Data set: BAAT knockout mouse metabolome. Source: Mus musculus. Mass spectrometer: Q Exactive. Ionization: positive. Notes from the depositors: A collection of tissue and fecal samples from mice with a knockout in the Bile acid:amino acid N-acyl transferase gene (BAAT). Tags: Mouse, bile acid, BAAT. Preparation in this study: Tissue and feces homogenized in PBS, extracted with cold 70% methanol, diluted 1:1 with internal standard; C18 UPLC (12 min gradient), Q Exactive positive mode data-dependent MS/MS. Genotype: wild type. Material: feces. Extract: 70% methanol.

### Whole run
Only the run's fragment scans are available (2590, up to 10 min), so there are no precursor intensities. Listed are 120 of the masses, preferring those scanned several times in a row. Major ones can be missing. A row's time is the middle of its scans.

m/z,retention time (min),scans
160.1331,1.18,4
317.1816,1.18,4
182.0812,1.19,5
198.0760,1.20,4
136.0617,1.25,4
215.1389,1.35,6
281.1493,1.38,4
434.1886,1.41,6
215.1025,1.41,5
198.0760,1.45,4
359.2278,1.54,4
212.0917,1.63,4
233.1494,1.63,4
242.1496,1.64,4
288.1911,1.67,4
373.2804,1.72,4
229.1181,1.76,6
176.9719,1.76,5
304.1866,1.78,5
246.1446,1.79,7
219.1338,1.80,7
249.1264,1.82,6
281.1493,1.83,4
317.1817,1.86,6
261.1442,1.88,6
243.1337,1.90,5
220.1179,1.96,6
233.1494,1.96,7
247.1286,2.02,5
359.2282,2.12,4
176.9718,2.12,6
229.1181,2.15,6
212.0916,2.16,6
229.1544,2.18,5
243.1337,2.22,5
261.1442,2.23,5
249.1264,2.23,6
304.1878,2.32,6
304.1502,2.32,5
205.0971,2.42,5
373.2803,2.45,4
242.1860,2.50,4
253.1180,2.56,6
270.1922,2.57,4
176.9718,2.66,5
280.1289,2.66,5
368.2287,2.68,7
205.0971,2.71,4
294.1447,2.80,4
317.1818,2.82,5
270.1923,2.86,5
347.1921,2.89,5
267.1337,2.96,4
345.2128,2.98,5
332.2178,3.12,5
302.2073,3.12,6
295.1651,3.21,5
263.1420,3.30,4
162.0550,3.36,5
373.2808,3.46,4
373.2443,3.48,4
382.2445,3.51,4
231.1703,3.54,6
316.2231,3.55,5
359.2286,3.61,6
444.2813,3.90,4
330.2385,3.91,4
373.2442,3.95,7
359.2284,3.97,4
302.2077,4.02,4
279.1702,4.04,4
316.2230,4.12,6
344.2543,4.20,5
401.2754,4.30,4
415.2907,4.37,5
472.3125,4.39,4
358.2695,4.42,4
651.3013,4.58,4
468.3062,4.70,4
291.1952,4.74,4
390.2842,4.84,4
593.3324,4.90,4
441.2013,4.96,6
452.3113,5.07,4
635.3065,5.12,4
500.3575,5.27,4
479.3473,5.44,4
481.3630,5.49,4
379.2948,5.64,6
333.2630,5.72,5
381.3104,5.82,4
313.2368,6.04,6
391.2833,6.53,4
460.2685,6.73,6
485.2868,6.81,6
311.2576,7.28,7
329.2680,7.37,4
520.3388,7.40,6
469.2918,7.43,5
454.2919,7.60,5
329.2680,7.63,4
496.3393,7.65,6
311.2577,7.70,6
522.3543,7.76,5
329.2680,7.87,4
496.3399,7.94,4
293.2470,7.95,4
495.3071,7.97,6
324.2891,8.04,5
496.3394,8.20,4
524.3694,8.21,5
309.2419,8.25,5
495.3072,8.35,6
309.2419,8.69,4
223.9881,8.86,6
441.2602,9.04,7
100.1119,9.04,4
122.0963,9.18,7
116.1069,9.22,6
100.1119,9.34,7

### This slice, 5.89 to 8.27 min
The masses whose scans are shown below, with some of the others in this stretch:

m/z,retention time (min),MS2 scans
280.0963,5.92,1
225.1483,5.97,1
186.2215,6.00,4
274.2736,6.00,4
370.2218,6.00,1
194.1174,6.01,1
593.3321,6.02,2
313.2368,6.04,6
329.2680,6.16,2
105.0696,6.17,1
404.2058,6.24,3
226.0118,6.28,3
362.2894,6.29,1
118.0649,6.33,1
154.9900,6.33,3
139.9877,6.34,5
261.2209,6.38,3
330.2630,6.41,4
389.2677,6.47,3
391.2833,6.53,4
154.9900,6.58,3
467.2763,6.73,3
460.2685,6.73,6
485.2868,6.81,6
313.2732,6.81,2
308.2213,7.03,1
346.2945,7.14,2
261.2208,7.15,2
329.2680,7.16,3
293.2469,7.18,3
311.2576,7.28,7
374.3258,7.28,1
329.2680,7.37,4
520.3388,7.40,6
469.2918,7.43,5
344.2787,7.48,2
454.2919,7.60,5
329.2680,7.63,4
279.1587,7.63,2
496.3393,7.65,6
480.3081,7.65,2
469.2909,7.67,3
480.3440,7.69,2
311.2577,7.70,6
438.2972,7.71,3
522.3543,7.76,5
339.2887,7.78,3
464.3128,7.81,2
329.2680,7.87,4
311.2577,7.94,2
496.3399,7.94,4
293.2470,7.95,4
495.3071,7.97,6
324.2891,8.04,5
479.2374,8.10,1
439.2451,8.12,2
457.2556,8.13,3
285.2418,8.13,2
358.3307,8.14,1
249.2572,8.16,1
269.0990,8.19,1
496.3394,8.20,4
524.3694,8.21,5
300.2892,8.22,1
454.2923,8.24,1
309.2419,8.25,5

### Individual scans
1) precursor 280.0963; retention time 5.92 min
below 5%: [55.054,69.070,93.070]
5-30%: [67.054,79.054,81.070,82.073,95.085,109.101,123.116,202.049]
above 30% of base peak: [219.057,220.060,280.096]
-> Losses from the precursor: C6H6 to 202.049. Small ions: 109.101 C8H13+, 95.085 C7H11+, 93.070 C7H9+, 81.070 C6H9+, 79.054 C6H7+, 69.070 C5H9+, 67.054 C5H7+, 55.054 C4H7+.

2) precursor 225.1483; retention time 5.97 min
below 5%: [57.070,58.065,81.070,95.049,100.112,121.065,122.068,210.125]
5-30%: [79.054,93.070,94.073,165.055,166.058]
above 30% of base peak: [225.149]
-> Ion C13H21O3+, likely [M+H]+ of C13H20O3; structure open.
Assigned peaks: 57.070 C4H9+; 79.054 C6H7+; 81.070 C6H9+; 93.070 C7H9+; 95.049 C6H7O+; 121.065 C8H9O+; 210.125 C12H18O3+•; 225.149 C13H21O3+ (precursor)

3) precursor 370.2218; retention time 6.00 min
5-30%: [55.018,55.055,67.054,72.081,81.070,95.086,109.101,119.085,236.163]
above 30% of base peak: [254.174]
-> Ion formula probably C19H32NO6+.
Assigned peaks: 55.018 C3H3O+; 55.055 C4H7+; 67.054 C5H7+; 72.081 C4H10N+; 81.070 C6H9+; 95.086 C7H11+; 109.101 C8H13+; 119.085 C9H11+; 236.163 C14H22NO2+; 254.174 C14H24NO3+

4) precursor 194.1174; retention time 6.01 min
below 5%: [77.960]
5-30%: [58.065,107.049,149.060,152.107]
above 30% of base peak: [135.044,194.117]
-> Tentatively (4-carboxyphenyl)methyl-trimethylazanium, C[N+](C)(C)Cc1ccc(C(=O)O)cc1 (C11H16NO2, [M]+).
Assigned peaks: 58.065 C3H8N+; 107.049 C7H7O+ (loss of C4H9NO); 135.044 C8H7O2+ (loss of C3H9N); 149.060 C9H9O2+ (loss of C2H7N); 152.107 C9H14NO+ (loss of C2H2O); 194.117 C11H16NO2+ (precursor)
Structure candidates for C11H16NO2 [M]+, most likely first: (4-carboxyphenyl)methyl-trimethylazanium, C[N+](C)(C)Cc1ccc(C(=O)O)cc1: 57%; (3-carboxyphenyl)methyl-trimethylazanium, C[N+](C)(C)Cc1cccc(C(=O)O)c1: 6%; none of these: 37%

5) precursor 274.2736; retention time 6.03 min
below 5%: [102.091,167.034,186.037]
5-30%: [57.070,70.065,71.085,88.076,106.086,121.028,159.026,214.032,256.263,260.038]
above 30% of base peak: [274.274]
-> The ion is C16H36NO2+. Class: Fatty Acyls.
Assigned peaks: 57.070 C4H9+; 71.085 C5H11+; 256.263 C16H34NO+ (loss of H2O); 274.274 C16H36NO2+ (precursor)

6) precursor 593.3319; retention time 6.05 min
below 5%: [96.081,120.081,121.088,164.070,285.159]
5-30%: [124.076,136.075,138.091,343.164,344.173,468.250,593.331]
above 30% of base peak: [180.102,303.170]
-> Likely Urobilinogen, CCC1=C(C)C(Cc2[nH]c(Cc3[nH]c(CC4NC(=O)C(C)=C4CC)c(C)c3CCC(=O)O)c(CCC(=O)O)c2C)NC1=O (C33H44N4O6, [M+H]+).
Assigned peaks: 124.076 C7H10NO+; 136.075 C8H10NO+; 138.091 C8H12NO+; 164.070 C9H10NO2+; 180.102 C10H14NO2+; 303.170 C17H23N2O3+; 343.164 C19H23N2O4+; 468.250 C26H34N3O5+; 593.331 C33H45N4O6+ (precursor)
Structure candidates for C33H44N4O6 [M+H]+, most likely first: Urobilinogen, CCC1=C(C)C(Cc2[nH]c(Cc3[nH]c(CC4NC(=O)C(C)=C4CC)c(C)c3CCC(=O)O)c(CCC(=O)O)c2C)NC1=O: 71%; CCC1=C(C)C(Cc2[nH]c(Cc3[nH]c(CC4NC(=O)C(CC)=C4C)c(C)c3CCC(=O)O)c(CCC(=O)O)c2C)NC1=O: 6%; none of these: 23%

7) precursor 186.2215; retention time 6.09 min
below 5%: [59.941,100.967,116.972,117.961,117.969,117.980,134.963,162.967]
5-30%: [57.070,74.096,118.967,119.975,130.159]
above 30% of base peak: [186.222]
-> The ion is C12H28N+.

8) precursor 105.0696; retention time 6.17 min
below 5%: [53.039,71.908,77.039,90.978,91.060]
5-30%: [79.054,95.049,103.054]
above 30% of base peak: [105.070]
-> The ion is C8H9+.

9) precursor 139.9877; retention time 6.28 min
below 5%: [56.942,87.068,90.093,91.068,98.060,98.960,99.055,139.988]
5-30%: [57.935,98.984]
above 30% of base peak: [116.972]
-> Likely inorganic or metal-containing ion. This scan alone may not settle the call.

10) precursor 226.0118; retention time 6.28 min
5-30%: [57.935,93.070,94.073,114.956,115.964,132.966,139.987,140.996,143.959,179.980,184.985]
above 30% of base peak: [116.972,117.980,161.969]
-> Likely inorganic or metal-containing ion.

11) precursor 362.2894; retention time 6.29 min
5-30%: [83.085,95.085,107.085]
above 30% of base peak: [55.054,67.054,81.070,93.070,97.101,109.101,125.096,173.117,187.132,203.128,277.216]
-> Ion C19H40NO5+, likely [M+NH4]+ of C19H36O5; structure open. Class: Fatty Acyls.
Assigned peaks: 55.054 C4H7+; 67.054 C5H7+; 81.070 C6H9+; 83.085 C6H11+; 93.070 C7H9+; 95.085 C7H11+; 97.101 C7H13+; 107.085 C8H11+; 109.101 C8H13+; 125.096 C8H13O+; 173.117 C9H17O3+; 187.132 C10H19O3+; 203.128 C10H19O4+; 277.216 C18H29O2+

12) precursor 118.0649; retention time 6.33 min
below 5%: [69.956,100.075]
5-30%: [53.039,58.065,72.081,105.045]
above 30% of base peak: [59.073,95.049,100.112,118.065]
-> The ion is C8H8N+.

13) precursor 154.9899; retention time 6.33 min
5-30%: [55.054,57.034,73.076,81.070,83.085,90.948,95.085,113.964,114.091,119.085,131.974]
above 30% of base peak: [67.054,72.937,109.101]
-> Probably not a sample metabolite as such: iron adduct ion, FeC4H7N2O+.

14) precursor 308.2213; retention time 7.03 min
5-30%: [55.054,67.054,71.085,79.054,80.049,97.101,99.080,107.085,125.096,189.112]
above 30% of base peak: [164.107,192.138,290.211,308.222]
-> The ion is C18H30NO3+.
Assigned peaks: 55.054 C4H7+; 67.054 C5H7+; 71.085 C5H11+; 79.054 C6H7+; 80.049 C5H6N+; 97.101 C7H13+; 99.080 C6H11O+; 107.085 C8H11+; 125.096 C8H13O+; 164.107 C10H14NO+; 192.138 C12H18NO+; 290.211 C18H28NO2+ (loss of H2O); 308.222 C18H30NO3+ (precursor)

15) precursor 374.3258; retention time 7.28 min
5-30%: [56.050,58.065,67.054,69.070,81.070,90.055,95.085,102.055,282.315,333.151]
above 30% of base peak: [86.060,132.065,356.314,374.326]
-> Ion C21H44NO4+, likely [M+H]+ of C21H43NO4; structure open. Class: Carboxylic acids and derivatives.
Assigned peaks: 56.050 C3H6N+; 58.065 C3H8N+; 67.054 C5H7+; 69.070 C5H9+; 81.070 C6H9+; 86.060 C4H8NO+; 90.055 C3H8NO2+; 95.085 C7H11+; 102.055 C4H8NO2+; 132.065 C5H10NO3+; 282.315 C19H40N+ (loss of C2H4O4); 356.314 C21H42NO3+ (loss of H2O); 374.326 C21H44NO4+ (precursor)
Structure candidates for C21H43NO4 [M+H]+, most likely first: CCCCCCCCCCCCCCCC(O)C(CO)NC(C)C(=O)O (in silico): 20%; none of these: 80%

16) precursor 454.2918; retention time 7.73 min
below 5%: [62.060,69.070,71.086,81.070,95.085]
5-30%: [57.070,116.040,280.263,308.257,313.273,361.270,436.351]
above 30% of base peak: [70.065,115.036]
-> The ion is C21H45NO7P+. Class: Glycerophospholipids. This scan alone may not settle the call.
Assigned peaks: 57.070 C4H9+; 62.060 C2H8NO+; 70.065 C4H8N+; 280.263 C18H34NO+; 308.257 C19H34NO2+; 313.273 C19H37O3+

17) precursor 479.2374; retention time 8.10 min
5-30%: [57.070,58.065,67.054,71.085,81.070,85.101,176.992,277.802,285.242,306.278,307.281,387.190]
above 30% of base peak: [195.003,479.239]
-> A weak lead: LPG 14:0, C20H41O9P, [M+Na]+.
Assigned peaks: 57.070 C4H9+; 67.054 C5H7+; 71.085 C5H11+; 81.070 C6H9+; 85.101 C6H13+; 176.992 C3H7NaO5P+; 195.003 C3H9NaO6P+; 285.242 C17H33O3+; 387.190 C17H33NaO6P+ (loss of C3H8O3); 479.239 C20H41NaO9P+ (precursor)

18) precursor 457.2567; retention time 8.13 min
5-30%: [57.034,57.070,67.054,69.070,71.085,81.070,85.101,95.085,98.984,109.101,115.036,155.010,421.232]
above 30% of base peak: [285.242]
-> Elutes with scan 17, and together they fit one molecule, C20H41O9P, as [M+Na]+ there and [M+H]+ here. A weak lead: LPG 14:0, C20H41O9P, [M+H]+.
Assigned peaks: 57.034 C3H5O+; 57.070 C4H9+; 67.054 C5H7+; 69.070 C5H9+; 71.085 C5H11+; 81.070 C6H9+; 85.101 C6H13+; 95.085 C7H11+; 98.984 H4O4P+; 109.101 C8H13+; 155.010 C3H8O5P+; 285.242 C17H33O3+

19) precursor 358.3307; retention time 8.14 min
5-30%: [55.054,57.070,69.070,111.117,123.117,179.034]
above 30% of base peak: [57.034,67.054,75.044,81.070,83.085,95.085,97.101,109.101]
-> Ion C21H44NO3+, likely [M+NH4]+ of C21H40O3; structure open.
Assigned peaks: 55.054 C4H7+; 57.034 C3H5O+; 57.070 C4H9+; 67.054 C5H7+; 69.070 C5H9+; 75.044 C3H7O2+; 81.070 C6H9+; 83.085 C6H11+; 95.085 C7H11+; 97.101 C7H13+; 109.101 C8H13+; 111.117 C8H15+; 123.117 C9H15+

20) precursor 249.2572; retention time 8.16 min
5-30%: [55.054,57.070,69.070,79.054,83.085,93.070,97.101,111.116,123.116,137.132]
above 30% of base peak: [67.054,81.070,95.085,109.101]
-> The ion is C18H33+.
Assigned peaks: 55.054 C4H7+; 57.070 C4H9+; 67.054 C5H7+; 69.070 C5H9+; 79.054 C6H7+; 81.070 C6H9+; 83.085 C6H11+; 93.070 C7H9+; 95.085 C7H11+; 97.101 C7H13+; 109.101 C8H13+; 111.116 C8H15+; 123.116 C9H15+; 137.132 C10H17+

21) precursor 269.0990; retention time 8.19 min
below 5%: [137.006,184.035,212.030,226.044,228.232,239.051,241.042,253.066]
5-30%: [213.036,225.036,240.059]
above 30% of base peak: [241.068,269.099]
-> Best structure, with high confidence: 2,4-Diethyl-thioxanthen-9-one, CCc1cc(CC)c2sc3ccccc3c(=O)c2c1 (C17H16OS, [M+H]+). Class: Benzothiophenes.
Assigned peaks: 213.036 C13H9OS+ (loss of C4H8); 225.036 C14H9OS+ (loss of C3H8); 240.059 C15H12OS+•; 241.068 C15H13OS+ (loss of C2H4); 269.099 C17H17OS+ (precursor)
Structure candidates for C17H16OS [M+H]+, most likely first: 2,4-Diethyl-thioxanthen-9-one, CCc1cc(CC)c2sc3ccccc3c(=O)c2c1: 96%; none of these: 4%

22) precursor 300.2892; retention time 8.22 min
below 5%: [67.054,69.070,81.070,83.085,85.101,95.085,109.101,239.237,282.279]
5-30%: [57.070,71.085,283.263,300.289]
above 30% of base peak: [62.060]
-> Palmitoylethanolamide, C18H37NO2, [M+H]+, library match (level 2). SMILES CCCCCCCCCCCCCCCC(=O)NCCO Branching and double-bond position are not determined by this spectrum.
Assigned peaks: 57.070 C4H9+; 62.060 C2H8NO+; 67.054 C5H7+; 69.070 C5H9+; 71.085 C5H11+; 81.070 C6H9+; 83.085 C6H11+; 85.101 C6H13+; 95.085 C7H11+; 109.101 C8H13+; 282.279 C18H36NO+ (loss of H2O); 283.263 C18H35O2+ (loss of NH3); 300.289 C18H38NO2+ (precursor)

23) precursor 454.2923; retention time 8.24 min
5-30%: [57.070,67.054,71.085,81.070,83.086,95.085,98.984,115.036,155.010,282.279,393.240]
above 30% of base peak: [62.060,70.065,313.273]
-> Lipid: LPE 16:0 (C21H44NO7P, [M+H]+). Branching and the place of the chain on the backbone are not determined.
Assigned peaks: 57.070 C4H9+; 62.060 C2H8NO+; 67.054 C5H7+; 70.065 C4H8N+; 71.085 C5H11+; 81.070 C6H9+; 83.086 C6H11+; 95.085 C7H11+; 98.984 H4O4P+; 155.010 C3H8O5P+; 282.279 C18H36NO+; 313.273 C19H37O3+; 393.240 C19H38O6P+ (loss of C2H7NO)

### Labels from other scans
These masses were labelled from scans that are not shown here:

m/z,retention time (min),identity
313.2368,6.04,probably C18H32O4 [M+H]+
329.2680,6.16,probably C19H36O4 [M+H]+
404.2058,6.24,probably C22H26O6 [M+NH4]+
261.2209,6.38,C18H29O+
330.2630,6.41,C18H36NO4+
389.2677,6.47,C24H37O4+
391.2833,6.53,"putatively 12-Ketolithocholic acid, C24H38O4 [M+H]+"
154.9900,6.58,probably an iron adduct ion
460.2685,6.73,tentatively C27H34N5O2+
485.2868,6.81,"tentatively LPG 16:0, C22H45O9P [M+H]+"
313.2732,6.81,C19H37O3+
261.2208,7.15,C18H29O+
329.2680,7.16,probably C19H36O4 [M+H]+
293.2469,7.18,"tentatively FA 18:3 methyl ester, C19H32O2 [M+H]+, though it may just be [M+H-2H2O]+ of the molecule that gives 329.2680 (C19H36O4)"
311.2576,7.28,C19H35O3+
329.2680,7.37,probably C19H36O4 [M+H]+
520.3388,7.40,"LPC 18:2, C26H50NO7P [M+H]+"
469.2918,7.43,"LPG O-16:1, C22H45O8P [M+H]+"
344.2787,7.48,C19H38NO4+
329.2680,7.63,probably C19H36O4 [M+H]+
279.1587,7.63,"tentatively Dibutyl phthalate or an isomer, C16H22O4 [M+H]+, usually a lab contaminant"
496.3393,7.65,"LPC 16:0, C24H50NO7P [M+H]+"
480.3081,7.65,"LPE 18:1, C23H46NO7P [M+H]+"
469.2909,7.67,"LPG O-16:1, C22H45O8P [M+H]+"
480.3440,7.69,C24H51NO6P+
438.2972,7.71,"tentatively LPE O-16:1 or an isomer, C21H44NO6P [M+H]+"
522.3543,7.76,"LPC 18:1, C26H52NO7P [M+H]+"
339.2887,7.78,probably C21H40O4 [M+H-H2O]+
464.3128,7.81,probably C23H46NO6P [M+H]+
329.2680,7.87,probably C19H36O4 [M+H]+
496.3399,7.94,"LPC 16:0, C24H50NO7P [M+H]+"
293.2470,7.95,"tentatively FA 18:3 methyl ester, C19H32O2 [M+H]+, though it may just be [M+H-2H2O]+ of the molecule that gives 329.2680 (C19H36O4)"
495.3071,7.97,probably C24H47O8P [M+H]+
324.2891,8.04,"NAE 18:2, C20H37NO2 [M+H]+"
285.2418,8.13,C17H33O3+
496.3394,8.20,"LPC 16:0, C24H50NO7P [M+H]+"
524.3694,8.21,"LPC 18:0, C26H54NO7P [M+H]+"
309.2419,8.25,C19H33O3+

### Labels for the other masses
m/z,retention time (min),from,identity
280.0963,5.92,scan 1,unlabelled
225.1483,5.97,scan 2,probably C13H20O3 [M+H]+
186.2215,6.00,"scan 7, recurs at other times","probably C12H28N+ (perhaps background, or a peak's tail)"
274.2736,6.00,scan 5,C16H36NO2+
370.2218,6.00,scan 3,tentatively C19H32NO6+
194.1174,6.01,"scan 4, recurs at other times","tentatively (4-carboxyphenyl)methyl-trimethylazanium, C11H16NO2 [M]+, usually a lab contaminant (perhaps background, or a peak's tail)"
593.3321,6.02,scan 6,"likely Urobilinogen, C33H44N4O6 [M+H]+"
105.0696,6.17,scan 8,probably C8H9+
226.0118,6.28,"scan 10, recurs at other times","probably an inorganic or metal-containing ion (perhaps background, or a peak's tail)"
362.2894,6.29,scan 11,probably C19H36O5 [M+NH4]+
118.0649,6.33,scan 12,probably C8H8N+
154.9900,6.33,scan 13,probably an iron adduct ion
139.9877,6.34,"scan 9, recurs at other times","probably an inorganic or metal-containing ion (perhaps background, or a peak's tail)"
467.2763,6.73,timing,probably [M+H-H2O]+ of the molecule that gives 485.2868 (tentatively LPG 16:0)
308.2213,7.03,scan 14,C18H30NO3+
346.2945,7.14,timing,probably [M+NH4]+ of the molecule that gives 329.2680 (C19H36O4)
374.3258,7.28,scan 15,probably C21H43NO4 [M+H]+
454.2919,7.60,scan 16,probably C21H45NO7P+
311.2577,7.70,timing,probably [M+H-H2O]+ of the molecule that gives 329.2680 (C19H36O4)
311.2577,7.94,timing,probably [M+H-H2O]+ of the molecule that gives 329.2680 (C19H36O4)
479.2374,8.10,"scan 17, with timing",probably [M+Na]+ of the molecule that gives 457.2556 (tentatively LPG 14:0)
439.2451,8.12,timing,probably [M+H-H2O]+ of the molecule that gives 457.2556 (tentatively LPG 14:0)
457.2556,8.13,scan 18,"tentatively LPG 14:0, C20H41O9P [M+H]+"
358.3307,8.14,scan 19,probably C21H40O3 [M+NH4]+
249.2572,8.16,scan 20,C18H33+
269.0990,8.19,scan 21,"2,4-Diethyl-thioxanthen-9-one, C17H16OS [M+H]+, usually a lab contaminant"
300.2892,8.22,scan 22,"putatively Palmitoylethanolamide or an isomer, C18H37NO2 [M+H]+"
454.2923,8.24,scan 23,"LPE 16:0, C21H44NO7P [M+H]+"

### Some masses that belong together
- At 6.81 min, 2 masses probably come from one molecule, tentatively LPG 16:0 (C22H45O9P): 485.2868 [M+H]+ and 467.2763 [M+H-H2O]+.
- At 7.16 min, 2 masses probably come from one molecule, C19H36O4: 329.2680 [M+H]+ and 346.2945 [M+NH4]+.
- At 7.63 min, 2 masses probably come from one molecule, C19H36O4: 329.2680 [M+H]+ and 311.2577 [M+H-H2O]+.
- At 7.87 min, 2 masses probably come from one molecule, C19H36O4: 329.2680 [M+H]+ and 311.2577 [M+H-H2O]+.
- At 8.13 min, 3 masses probably come from one molecule, tentatively LPG 14:0 (C20H41O9P): 457.2556 [M+H]+, 479.2374 [M+Na]+ and 439.2451 [M+H-H2O]+.